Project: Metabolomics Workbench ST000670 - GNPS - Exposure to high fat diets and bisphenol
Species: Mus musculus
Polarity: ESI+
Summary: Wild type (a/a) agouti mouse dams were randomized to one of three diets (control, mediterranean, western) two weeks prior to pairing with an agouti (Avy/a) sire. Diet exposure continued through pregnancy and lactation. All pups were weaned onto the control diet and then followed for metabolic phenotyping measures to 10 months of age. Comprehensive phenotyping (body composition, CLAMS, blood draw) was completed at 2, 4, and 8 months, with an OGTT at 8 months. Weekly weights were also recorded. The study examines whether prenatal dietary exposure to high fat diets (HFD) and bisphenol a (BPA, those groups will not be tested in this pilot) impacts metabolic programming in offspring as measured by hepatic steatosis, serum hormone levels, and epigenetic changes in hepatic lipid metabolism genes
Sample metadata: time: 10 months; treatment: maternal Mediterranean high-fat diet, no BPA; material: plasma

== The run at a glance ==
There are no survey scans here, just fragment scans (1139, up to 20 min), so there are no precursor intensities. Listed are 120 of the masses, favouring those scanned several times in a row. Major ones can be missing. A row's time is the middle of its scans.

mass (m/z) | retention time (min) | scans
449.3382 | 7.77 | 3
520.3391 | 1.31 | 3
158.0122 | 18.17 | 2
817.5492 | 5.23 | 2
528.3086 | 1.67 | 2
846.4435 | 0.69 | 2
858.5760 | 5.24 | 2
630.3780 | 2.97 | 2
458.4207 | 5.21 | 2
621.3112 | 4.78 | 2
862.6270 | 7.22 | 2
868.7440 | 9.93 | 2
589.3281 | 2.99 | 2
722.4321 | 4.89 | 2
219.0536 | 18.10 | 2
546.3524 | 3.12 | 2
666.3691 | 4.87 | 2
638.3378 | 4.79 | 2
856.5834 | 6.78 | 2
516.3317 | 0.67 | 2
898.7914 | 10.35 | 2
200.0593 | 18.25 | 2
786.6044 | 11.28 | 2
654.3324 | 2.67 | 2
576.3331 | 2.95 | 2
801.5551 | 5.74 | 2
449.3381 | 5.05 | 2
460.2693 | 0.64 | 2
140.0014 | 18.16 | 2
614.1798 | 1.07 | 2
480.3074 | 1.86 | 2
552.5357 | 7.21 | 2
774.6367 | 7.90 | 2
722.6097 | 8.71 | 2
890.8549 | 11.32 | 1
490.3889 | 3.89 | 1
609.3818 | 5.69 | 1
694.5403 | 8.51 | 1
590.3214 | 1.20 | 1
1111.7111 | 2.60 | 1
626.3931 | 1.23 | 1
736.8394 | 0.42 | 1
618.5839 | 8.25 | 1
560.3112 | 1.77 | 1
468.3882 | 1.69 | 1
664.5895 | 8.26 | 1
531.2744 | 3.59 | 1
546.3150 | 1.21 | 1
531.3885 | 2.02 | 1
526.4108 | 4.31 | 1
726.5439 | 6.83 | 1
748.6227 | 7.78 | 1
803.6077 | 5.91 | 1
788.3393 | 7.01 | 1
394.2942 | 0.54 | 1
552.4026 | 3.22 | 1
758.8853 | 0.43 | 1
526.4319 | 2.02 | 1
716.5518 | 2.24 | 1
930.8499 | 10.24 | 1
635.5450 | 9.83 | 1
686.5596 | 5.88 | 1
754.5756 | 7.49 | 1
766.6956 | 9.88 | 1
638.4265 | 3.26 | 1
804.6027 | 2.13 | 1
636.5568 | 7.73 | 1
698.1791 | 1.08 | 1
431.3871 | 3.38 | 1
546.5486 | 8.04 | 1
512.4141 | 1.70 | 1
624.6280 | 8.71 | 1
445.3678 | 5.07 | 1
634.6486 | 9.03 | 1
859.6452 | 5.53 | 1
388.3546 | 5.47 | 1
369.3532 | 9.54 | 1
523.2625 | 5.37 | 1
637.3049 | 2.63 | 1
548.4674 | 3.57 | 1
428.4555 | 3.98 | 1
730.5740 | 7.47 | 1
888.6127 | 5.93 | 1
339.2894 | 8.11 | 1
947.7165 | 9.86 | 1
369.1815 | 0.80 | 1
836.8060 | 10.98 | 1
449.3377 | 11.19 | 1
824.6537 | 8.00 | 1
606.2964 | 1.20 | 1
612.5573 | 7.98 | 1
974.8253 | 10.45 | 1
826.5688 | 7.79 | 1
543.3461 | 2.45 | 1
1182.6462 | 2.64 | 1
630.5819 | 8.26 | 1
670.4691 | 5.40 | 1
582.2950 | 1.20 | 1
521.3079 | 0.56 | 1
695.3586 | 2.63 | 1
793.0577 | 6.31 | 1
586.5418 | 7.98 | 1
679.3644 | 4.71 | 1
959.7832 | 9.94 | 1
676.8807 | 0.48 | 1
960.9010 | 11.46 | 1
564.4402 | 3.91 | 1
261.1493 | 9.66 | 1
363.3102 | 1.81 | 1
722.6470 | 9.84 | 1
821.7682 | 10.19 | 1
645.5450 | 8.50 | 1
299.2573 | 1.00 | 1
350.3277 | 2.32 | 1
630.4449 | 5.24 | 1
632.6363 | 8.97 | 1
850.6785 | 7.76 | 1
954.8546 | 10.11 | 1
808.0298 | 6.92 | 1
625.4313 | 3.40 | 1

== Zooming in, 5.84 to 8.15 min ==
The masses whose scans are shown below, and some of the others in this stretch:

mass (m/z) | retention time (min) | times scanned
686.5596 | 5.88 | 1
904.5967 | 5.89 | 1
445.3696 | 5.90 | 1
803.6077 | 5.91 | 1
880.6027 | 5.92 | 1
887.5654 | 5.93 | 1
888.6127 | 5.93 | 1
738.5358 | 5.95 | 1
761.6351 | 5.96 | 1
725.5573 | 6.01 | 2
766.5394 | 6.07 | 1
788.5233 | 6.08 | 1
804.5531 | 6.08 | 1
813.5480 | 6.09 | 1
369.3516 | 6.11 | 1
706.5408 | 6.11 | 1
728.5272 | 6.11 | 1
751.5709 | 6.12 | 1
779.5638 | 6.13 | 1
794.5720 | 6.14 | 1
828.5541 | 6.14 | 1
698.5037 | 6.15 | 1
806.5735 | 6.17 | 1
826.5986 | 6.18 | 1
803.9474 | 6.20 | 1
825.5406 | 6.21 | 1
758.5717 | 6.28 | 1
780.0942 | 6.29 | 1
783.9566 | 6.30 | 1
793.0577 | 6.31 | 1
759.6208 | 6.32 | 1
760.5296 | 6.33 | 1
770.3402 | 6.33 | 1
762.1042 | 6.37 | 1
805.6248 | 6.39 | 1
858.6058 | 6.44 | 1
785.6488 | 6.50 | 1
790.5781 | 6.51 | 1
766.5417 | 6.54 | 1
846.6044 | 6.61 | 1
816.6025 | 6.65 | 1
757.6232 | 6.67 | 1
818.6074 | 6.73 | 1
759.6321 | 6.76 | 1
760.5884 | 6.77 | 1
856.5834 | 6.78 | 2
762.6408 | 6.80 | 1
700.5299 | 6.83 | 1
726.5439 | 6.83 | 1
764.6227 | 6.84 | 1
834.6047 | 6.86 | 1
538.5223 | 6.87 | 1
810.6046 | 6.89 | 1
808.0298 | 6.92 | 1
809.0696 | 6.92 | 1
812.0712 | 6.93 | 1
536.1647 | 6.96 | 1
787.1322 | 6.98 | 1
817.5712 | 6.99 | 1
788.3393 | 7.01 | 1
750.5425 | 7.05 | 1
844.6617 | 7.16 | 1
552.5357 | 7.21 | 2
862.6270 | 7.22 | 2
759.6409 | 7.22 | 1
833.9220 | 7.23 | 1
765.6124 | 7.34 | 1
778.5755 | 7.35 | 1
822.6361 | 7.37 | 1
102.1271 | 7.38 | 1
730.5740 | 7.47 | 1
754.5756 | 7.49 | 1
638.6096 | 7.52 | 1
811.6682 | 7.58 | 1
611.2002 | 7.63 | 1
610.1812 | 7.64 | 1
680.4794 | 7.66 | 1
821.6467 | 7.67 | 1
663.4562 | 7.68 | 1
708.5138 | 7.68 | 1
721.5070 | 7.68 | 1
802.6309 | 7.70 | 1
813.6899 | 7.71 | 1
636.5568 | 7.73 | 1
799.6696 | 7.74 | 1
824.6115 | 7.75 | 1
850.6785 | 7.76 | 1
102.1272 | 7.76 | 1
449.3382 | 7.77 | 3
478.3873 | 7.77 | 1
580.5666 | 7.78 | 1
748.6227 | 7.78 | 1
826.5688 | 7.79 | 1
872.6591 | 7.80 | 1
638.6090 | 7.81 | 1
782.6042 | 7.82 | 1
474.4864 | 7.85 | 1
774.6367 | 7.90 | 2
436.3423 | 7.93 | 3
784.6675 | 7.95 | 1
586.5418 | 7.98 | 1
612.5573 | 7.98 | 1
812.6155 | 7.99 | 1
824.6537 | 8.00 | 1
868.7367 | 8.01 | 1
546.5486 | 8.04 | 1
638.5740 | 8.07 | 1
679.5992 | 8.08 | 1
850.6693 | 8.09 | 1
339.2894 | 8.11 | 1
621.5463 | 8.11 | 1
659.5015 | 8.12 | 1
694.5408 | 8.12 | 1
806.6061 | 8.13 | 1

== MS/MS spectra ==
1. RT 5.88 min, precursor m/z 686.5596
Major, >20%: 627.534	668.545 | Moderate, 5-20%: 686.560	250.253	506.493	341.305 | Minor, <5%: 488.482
Precursor loses H2O to 668.545, C6H12O6 to 506.493. The ion is C39H76NO8+. This scan alone may not settle the call. Much of the strong signal is not assigned to this ion.

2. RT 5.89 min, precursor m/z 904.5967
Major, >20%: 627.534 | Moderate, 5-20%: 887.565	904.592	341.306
Fragments: 887.565 C47H84O13P+, 341.306 C21H41O3+. C47H87NO13P+; most likely C47H83O13P as [M+NH4]+. No structure assigned. (p = 0.99) Class: Glycerophospholipids.

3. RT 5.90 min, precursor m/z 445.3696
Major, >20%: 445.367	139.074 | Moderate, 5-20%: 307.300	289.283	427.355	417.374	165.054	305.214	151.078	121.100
Precursor loses CO to 417.374. The ion is C29H49O3+. This scan alone may not settle the call.

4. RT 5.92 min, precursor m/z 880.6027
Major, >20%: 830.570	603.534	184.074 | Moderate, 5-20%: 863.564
Best ion formula, uncertain: C45H87NO13P+. This scan alone may not settle the call.

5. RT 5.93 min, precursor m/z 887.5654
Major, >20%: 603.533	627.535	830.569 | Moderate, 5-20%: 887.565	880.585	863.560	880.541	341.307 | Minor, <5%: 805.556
Appears at about the same time as scan 2, and together they fit one molecule, C47H83O13P, as [M+NH4]+ there and [M+H]+ here. So this ion is probably C47H84O13P+.

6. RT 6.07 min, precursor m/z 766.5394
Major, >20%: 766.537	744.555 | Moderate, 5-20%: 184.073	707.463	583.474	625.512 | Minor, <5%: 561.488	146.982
Precursor loses C3H9N to 707.463. Best ion formula, uncertain: C41H78NNaO8P+. Another ion of the same compound would help confirm this.

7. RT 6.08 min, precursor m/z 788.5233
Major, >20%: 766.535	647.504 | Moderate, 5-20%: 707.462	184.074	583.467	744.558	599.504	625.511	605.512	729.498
Precursor loses C2H8NO4P to 647.504. Peaks explained: 707.462 C40H68O8P+, 184.074 C5H15NO4P+. Best ion formula, uncertain: C45H75NO8P+.

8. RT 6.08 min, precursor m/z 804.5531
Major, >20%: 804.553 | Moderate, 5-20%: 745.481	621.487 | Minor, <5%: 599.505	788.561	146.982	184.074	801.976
Precursor loses C3H9N to 745.481. Assigned product ions: 745.481 C41H71NaO8P+, 146.982 C2H5NaO4P+. C44H80NNaO8P+; most likely C44H80NO8P as [M+Na]+. No structure assigned. (p = 0.74) Class: Glycerophospholipids.

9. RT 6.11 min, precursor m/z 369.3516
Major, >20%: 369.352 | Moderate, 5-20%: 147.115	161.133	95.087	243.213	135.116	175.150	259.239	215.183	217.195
Fragments: 243.213 C18H27+, 161.133 C12H17+, 135.116 C10H15+, 95.087 C7H11+. The ion is C27H45+. (p = 0.91).
Candidates for C27H46O [M+H-H2O]+, with the chance of each: Cholesterol, CC(C)CCCC(C)C1CCC2C3CC=C4CC(O)CCC4(C)C3CCC12C, p=0.17; CC(C)CCCC(C)C1CCC2C3CC(O)C4=CCCCC4(C)C3CCC12C, p=0.04; CC(C)CCCC(C)C1CCC2C3C(O)CC4=CCCCC4(C)C3CCC12C, p=0.04; other, p=0.75

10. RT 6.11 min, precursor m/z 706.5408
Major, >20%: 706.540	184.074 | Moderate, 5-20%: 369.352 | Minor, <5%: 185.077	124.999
Fragments: 369.352 C27H45+, 184.074 C5H15NO4P+. Fragments are those of a phosphatidylcholine. Mass fits PC 30:0, C38H76NO8P, as [M+H]+.

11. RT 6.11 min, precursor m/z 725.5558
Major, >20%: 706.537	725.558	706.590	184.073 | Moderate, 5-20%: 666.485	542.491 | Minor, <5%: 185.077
Precursor loses C3H9N to 666.485. Peaks explained: 666.485 C38H69NO6P+, 184.073 C5H15NO4P+. Likely the lipid SM 36:4;O2 (C41H77N2O6P, [M+H]+). (p = 0.85)

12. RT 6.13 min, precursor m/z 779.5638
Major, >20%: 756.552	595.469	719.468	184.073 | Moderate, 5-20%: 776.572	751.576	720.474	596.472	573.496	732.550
Best ion formula, uncertain: C42H81N2NaO7P+. Another ion of the same compound would help confirm this.

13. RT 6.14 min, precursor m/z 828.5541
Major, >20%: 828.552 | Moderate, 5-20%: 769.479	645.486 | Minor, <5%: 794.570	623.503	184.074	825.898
C46H80NNaO8P+; most likely C46H80NO8P as [M+Na]+. No structure assigned. (p = 0.92)

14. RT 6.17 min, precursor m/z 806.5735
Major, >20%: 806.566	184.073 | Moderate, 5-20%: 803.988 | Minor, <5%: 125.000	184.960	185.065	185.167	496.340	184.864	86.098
Comes out with scan 13, and the two masses fit one molecule, C46H80NO8P, as [M+Na]+ there and [M+H]+ here. Level 3: PC 38:6 | C46H80NO8P | [M+H]+.

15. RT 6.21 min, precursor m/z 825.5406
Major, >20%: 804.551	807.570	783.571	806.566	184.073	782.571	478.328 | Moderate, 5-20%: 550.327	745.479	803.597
Best ion formula, uncertain: C44H78N2O10P+. Another ion of the same compound would help confirm this. Much of the strong signal is not assigned to this ion.

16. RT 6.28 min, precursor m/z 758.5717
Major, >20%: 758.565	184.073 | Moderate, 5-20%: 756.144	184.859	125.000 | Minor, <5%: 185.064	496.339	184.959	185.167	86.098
Assigned product ions: 184.073 C5H15NO4P+, 125.000 C2H6O4P+. Level 3: PC 34:2 | C42H80NO8P | [M+H]+.

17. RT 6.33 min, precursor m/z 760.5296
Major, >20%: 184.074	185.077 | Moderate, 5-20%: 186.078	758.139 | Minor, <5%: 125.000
Lipid: PC O-36:8 (C44H74NO7P, [M+H]+).

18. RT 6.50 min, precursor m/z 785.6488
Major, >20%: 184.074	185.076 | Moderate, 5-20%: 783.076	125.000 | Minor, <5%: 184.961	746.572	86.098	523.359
Likely the lipid SM 40:2;O2 (C45H89N2O6P, [M+H]+). (p = 0.86)

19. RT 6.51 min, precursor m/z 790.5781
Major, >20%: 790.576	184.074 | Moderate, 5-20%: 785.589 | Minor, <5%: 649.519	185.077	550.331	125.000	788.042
ether phosphatidylcholine; PC O-38:7; C46H80NO7P; [M+H]+. Only the total of carbons and double bonds is known.

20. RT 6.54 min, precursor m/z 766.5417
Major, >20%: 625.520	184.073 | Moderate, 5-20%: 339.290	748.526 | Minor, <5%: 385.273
Assigned ions: 748.526 C43H75NO7P+, 339.290 C21H39O3+, 184.073 C5H15NO4P+. The ion is C43H77NO8P+. (p = 1.00)

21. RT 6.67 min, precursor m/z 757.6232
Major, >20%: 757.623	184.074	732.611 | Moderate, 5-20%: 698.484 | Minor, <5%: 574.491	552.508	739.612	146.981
C43H86N2O6P+; most likely C43H85N2O6P as [M+H]+. No structure assigned. (p = 0.93) Class: Sphingolipids.

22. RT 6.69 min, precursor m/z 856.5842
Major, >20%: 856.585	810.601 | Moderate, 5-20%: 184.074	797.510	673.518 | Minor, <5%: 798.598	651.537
Precursor loses C3H9N to 797.510. Best ion formula, uncertain: C48H84NNaO8P+. (p = 0.79)

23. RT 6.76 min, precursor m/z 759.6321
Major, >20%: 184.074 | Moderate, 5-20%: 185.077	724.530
Best ion formula, uncertain: C43H88N2O6P+. This scan alone may not settle the call. (p = 0.68)

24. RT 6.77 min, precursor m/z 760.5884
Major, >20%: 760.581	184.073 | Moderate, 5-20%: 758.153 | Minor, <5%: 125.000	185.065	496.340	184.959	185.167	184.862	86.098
Peaks explained: 496.340 C24H51NO7P+, 184.073 C5H15NO4P+, 125.000 C2H6O4P+, 86.098 C5H12N+. Lipid: PC 34:1 (C42H82NO8P, [M+H]+).

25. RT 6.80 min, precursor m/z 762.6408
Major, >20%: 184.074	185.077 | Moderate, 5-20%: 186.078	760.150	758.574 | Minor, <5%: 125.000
[M+H]+ of PC O-35:0, C43H88NO7P (rule-based lipid annotation). Only the total of carbons and double bonds is known.

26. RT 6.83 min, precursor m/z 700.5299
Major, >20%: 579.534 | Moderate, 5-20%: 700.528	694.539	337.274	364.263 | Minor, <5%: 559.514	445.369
Fragments: 579.534 C37H71O4+, 559.514 C37H67O3+, 337.274 C21H37O3+. The ion is C39H75NO7P+. (p = 0.94)

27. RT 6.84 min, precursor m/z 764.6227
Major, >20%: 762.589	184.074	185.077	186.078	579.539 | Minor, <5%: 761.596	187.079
Peaks explained: 579.539 C37H71O4+, 184.074 C5H15NO4P+. Best ion formula, uncertain: C42H87NO8P+.

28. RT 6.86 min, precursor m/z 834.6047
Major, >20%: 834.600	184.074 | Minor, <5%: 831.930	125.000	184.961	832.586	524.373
Peaks explained: 184.074 C5H15NO4P+, 125.000 C2H6O4P+. [M+H]+ of PC 40:6, C48H84NO8P (rule-based lipid annotation).

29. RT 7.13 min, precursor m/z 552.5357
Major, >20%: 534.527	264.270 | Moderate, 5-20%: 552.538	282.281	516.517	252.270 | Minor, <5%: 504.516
ceramide; Cer 18:1;O2/17:0; C35H69NO3; [M+H]+.

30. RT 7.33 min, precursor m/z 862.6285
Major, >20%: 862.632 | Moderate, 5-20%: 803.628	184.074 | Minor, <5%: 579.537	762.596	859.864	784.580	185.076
Best ion formula, uncertain: C50H89NO8P+. This scan alone may not settle the call. (p = 0.68)

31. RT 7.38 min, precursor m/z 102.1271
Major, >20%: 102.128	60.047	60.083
Best ion formula, uncertain: C6H16N+.

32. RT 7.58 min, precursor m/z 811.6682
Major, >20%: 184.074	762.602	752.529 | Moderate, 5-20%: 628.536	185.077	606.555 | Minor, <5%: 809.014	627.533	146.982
Fragment formulas: 606.555 C35H77NO4P+, 184.074 C5H15NO4P+. C47H92N2O6P+; most likely C47H91N2O6P as [M+H]+. No structure assigned.

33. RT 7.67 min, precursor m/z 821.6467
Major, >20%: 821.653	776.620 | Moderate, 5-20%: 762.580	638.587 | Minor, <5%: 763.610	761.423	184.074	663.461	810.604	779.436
Precursor loses CH3NO to 776.620. Tentatively the lipid SM 41:2;O2 (C46H91N2O6P, [M+Na]+). This scan alone may not settle the call. (p = 0.62)

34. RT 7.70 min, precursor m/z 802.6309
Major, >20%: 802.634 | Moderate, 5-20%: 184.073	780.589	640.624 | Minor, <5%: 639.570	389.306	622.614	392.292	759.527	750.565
Assigned product ions: 640.624 C40H82NO4+, 184.073 C5H15NO4P+. Fragments are those of a phosphatidylcholine. Mass fits PC 37:1, C45H88NO8P, as [M+H]+.

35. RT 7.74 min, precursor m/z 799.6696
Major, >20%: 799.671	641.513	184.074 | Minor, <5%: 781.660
Appears at about the same time as scan 33, and together they fit one molecule, C46H91N2O6P, as [M+Na]+ there and [M+H]+ here. sphingomyelin; SM 41:2;O2; C46H91N2O6P; [M+H]+.

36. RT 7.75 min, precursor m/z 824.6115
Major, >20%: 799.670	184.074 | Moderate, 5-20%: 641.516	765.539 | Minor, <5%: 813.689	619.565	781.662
Appears at about the same time as scan 34, and together they fit one molecule, C45H88NO8P, as [M+H]+ there and [M+Na]+ here. From this scan alone: Best ion formula, uncertain: C47H87NO8P+. This scan alone may not settle the call.

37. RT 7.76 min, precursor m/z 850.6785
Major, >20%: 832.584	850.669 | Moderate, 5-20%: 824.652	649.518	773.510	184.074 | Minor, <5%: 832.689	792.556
Best ion formula, uncertain: C50H93NO7P+. This scan alone may not settle the call.

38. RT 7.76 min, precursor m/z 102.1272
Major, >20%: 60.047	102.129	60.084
Best ion formula, uncertain: C6H16N+.

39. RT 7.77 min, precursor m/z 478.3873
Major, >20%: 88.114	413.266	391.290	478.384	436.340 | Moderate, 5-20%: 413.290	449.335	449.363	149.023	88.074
Precursor loses C3H6 to 436.340. Best ion formula, uncertain: C29H52NO4+. This scan alone may not settle the call. (p = 0.76)

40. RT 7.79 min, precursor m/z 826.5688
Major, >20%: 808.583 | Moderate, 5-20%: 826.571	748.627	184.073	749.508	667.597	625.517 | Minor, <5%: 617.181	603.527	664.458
Best ion formula, uncertain: C47H82NNaO7P+. Another ion of the same compound would help confirm this. Much of the strong signal is not assigned to this ion.

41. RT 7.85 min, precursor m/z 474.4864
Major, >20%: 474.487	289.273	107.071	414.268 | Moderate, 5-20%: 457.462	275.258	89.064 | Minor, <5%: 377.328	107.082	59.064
Precursor loses NH3 to 457.462. Fragment formulas: 289.273 C17H37O3+, 107.071 C4H11O3+. Best ion formula, uncertain: C29H64NO3+. (p = 0.65)

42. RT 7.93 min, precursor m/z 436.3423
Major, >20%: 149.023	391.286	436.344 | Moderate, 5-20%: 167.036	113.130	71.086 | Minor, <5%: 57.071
Peaks explained: 391.286 C24H39O4+, 149.023 C8H5O3+, 71.086 C5H11+, 57.071 C4H9+. C26H46NO4+; most likely C26H42O4 as [M+NH4]+. No structure assigned. (p = 0.94) Class: Benzene and substituted derivatives.

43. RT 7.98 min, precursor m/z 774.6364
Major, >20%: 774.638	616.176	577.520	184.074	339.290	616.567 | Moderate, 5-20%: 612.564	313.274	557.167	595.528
Best ion formula, uncertain: C44H89NO7P+. This scan alone may not settle the call. (p = 0.72)

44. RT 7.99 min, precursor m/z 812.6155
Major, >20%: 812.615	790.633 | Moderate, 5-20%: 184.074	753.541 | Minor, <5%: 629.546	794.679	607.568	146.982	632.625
Precursor loses C3H9N to 753.541. The ion is C44H88NNaO8P+.

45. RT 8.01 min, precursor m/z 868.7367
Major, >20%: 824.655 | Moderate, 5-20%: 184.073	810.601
Best ion formula, uncertain: C55H98NO6+. This scan alone may not settle the call. Much of the strong signal is not assigned to this ion.

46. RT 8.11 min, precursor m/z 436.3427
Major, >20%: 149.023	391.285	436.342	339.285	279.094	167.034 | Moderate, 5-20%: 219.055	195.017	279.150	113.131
Precursor loses C2H7N to 391.285. Assigned ions: 391.285 C24H39O4+, 167.034 C8H7O4+, 149.023 C8H5O3+, 113.131 C8H17+. Best ion formula, uncertain: C26H46NO4+. (p = 0.54).
Candidates for C26H42O4 [M+NH4]+, with the chance of each: Diisononyl phthalate, CC(C)CCCCCCOC(=O)c1ccccc1C(=O)OCCCCCCC(C)C, p=0.18; other, p=0.82

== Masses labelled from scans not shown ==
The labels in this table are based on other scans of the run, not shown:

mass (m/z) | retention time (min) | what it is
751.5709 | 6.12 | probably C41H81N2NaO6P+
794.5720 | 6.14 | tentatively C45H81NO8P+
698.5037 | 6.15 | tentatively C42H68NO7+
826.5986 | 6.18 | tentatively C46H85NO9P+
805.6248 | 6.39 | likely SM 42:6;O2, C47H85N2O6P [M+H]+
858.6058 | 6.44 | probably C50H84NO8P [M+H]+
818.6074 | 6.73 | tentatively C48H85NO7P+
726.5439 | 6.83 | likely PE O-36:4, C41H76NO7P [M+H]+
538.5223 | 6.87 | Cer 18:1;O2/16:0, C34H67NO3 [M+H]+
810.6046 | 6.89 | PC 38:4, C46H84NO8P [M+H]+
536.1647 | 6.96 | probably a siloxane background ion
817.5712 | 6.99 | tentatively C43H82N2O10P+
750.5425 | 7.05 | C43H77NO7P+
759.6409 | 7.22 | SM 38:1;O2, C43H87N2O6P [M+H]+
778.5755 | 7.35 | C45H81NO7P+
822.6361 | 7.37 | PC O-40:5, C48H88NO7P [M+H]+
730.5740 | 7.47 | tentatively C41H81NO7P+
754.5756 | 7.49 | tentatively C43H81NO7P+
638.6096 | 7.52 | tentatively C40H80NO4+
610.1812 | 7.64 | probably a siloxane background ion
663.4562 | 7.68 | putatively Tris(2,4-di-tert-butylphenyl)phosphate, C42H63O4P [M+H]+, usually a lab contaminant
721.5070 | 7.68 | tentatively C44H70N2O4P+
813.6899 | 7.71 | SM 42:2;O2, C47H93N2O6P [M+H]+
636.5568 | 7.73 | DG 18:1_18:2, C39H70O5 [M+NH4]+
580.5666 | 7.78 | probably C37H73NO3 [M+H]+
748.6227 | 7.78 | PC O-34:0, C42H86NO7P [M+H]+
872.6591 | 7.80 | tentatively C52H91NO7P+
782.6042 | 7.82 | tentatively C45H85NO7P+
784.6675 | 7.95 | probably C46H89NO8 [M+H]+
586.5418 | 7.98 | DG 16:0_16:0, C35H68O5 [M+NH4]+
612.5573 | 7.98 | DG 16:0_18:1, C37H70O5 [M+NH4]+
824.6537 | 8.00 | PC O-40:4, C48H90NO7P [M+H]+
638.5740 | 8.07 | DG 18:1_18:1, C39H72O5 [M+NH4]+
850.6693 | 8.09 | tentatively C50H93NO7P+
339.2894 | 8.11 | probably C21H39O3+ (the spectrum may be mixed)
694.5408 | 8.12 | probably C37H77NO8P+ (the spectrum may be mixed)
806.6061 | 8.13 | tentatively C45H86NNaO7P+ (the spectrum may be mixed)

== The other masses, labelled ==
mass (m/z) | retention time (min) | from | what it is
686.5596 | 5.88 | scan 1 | probably C39H76NO8+ (the spectrum may be mixed)
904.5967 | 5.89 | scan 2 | probably C47H83O13P [M+NH4]+
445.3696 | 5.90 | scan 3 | probably C29H49O3+
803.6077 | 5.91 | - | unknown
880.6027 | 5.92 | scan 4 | tentatively C45H87NO13P+
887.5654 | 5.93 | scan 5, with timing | probably [M+H]+ of the molecule that gives 904.5967 (C47H83O13P)
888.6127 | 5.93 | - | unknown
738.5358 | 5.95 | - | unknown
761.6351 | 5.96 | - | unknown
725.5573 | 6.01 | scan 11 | likely SM 36:4;O2, C41H77N2O6P [M+H]+
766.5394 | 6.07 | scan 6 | tentatively C41H78NNaO8P+
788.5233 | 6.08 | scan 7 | tentatively C45H75NO8P+
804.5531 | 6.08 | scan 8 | probably C44H80NO8P [M+Na]+
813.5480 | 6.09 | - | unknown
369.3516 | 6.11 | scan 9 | C27H45+
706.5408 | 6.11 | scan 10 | PC 30:0, C38H76NO8P [M+H]+
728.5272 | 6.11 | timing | probably [M+Na]+ of the molecule that gives 706.5408 (PC 30:0)
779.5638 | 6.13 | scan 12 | tentatively C42H81N2NaO7P+
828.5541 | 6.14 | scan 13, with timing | probably [M+Na]+ of the molecule that gives 806.5735 (PC 38:6)
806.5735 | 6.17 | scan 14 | PC 38:6, C46H80NO8P [M+H]+
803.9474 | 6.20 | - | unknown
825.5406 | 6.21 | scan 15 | tentatively C44H78N2O10P+ (the spectrum may be mixed)
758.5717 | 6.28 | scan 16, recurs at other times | PC 34:2, C42H80NO8P [M+H]+ (perhaps background, or a peak's tail)
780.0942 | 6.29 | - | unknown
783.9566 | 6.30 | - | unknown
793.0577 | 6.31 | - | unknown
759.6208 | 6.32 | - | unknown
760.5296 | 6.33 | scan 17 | PC O-36:8, C44H74NO7P [M+H]+
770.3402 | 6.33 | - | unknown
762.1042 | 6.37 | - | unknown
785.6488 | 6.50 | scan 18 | likely SM 40:2;O2, C45H89N2O6P [M+H]+
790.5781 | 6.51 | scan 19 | PC O-38:7, C46H80NO7P [M+H]+
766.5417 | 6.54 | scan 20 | C43H77NO8P+
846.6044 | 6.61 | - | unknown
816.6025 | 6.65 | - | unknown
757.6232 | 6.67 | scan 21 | probably C43H85N2O6P [M+H]+
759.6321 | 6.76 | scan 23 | tentatively C43H88N2O6P+
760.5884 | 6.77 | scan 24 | PC 34:1, C42H82NO8P [M+H]+
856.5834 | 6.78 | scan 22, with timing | probably [M+Na]+ of the molecule that gives 834.6047 (PC 40:6)
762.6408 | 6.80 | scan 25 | PC O-35:0, C43H88NO7P [M+H]+
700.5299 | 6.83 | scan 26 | C39H75NO7P+
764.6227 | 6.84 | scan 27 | tentatively C42H87NO8P+
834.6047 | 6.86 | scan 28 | PC 40:6, C48H84NO8P [M+H]+
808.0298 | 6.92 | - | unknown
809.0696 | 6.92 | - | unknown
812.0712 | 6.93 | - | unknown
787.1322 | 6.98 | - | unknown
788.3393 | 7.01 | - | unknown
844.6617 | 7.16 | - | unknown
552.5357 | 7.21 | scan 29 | Cer 18:1;O2/17:0, C35H69NO3 [M+H]+
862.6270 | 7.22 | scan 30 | tentatively C50H89NO8P+
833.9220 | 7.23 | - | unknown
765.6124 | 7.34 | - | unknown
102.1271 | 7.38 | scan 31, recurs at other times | tentatively C6H16N+ (perhaps background, or a peak's tail)
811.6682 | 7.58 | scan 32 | probably C47H91N2O6P [M+H]+
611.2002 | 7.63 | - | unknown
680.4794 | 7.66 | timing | probably [M+NH4]+ of the molecule that gives 663.4562 (putatively Tris(2,4-di-tert-butylphenyl)phosphate), usually a lab contaminant
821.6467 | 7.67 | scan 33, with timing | probably [M+Na]+ of the molecule that gives 799.6696 (SM 41:2;O2)
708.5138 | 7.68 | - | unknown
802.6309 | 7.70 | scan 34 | PC 37:1, C45H88NO8P [M+H]+
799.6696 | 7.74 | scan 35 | SM 41:2;O2, C46H91N2O6P [M+H]+
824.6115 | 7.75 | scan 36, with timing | tentatively C47H87NO8P+, though it may just be [M+Na]+ of the molecule that gives 802.6309 (PC 37:1)
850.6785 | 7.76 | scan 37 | tentatively C50H93NO7P+
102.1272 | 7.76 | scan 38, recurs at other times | tentatively C6H16N+ (perhaps background, or a peak's tail)
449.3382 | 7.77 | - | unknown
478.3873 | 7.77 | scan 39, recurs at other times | tentatively C29H52NO4+ (perhaps background, or a peak's tail)
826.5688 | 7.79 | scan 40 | tentatively C47H82NNaO7P+ (the spectrum may be mixed)
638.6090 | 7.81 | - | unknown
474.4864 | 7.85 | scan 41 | tentatively C29H64NO3+
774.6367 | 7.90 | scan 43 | tentatively C44H89NO7P+
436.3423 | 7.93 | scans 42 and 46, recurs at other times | probably C26H42O4 [M+NH4]+ (perhaps background, or a peak's tail)
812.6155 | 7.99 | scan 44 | probably C44H88NNaO8P+
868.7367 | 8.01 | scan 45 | tentatively C55H98NO6+ (the spectrum may be mixed)
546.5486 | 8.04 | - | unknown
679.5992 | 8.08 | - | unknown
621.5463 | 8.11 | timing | probably [M+H]+ of the molecule that gives 638.5740 (DG 18:1_18:1)
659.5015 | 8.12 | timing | probably [M+K]+ of the molecule that gives 638.5740 (DG 18:1_18:1)

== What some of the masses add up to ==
- At 5.89 min, 2 masses probably come from one molecule, C47H83O13P: 904.5967 [M+NH4]+ and 887.5654 [M+H]+.
- At 6.11 min, 2 masses probably come from one molecule, PC 30:0 (C38H76NO8P): 706.5408 [M+H]+ and 728.5272 [M+Na]+.
- At 6.17 min, 2 masses probably come from one molecule, PC 38:6 (C46H80NO8P): 806.5735 [M+H]+ and 828.5541 [M+Na]+.
- At 6.86 min, 2 masses probably come from one molecule, PC 40:6 (C48H84NO8P): 834.6047 [M+H]+ and 856.5834 [M+Na]+.
- At 7.68 min, 2 masses probably come from one molecule, putatively Tris(2,4-di-tert-butylphenyl)phosphate (C42H63O4P), usually a lab contaminant: 663.4562 [M+H]+ and 680.4794 [M+NH4]+.
- At 7.74 min, 2 masses probably come from one molecule, SM 41:2;O2 (C46H91N2O6P): 799.6696 [M+H]+ and 821.6467 [M+Na]+.
- At 8.07 min, 3 masses probably come from one molecule, DG 18:1_18:1 (C39H72O5): 638.5740 [M+NH4]+, 621.5463 [M+H]+ and 659.5015 [M+K]+.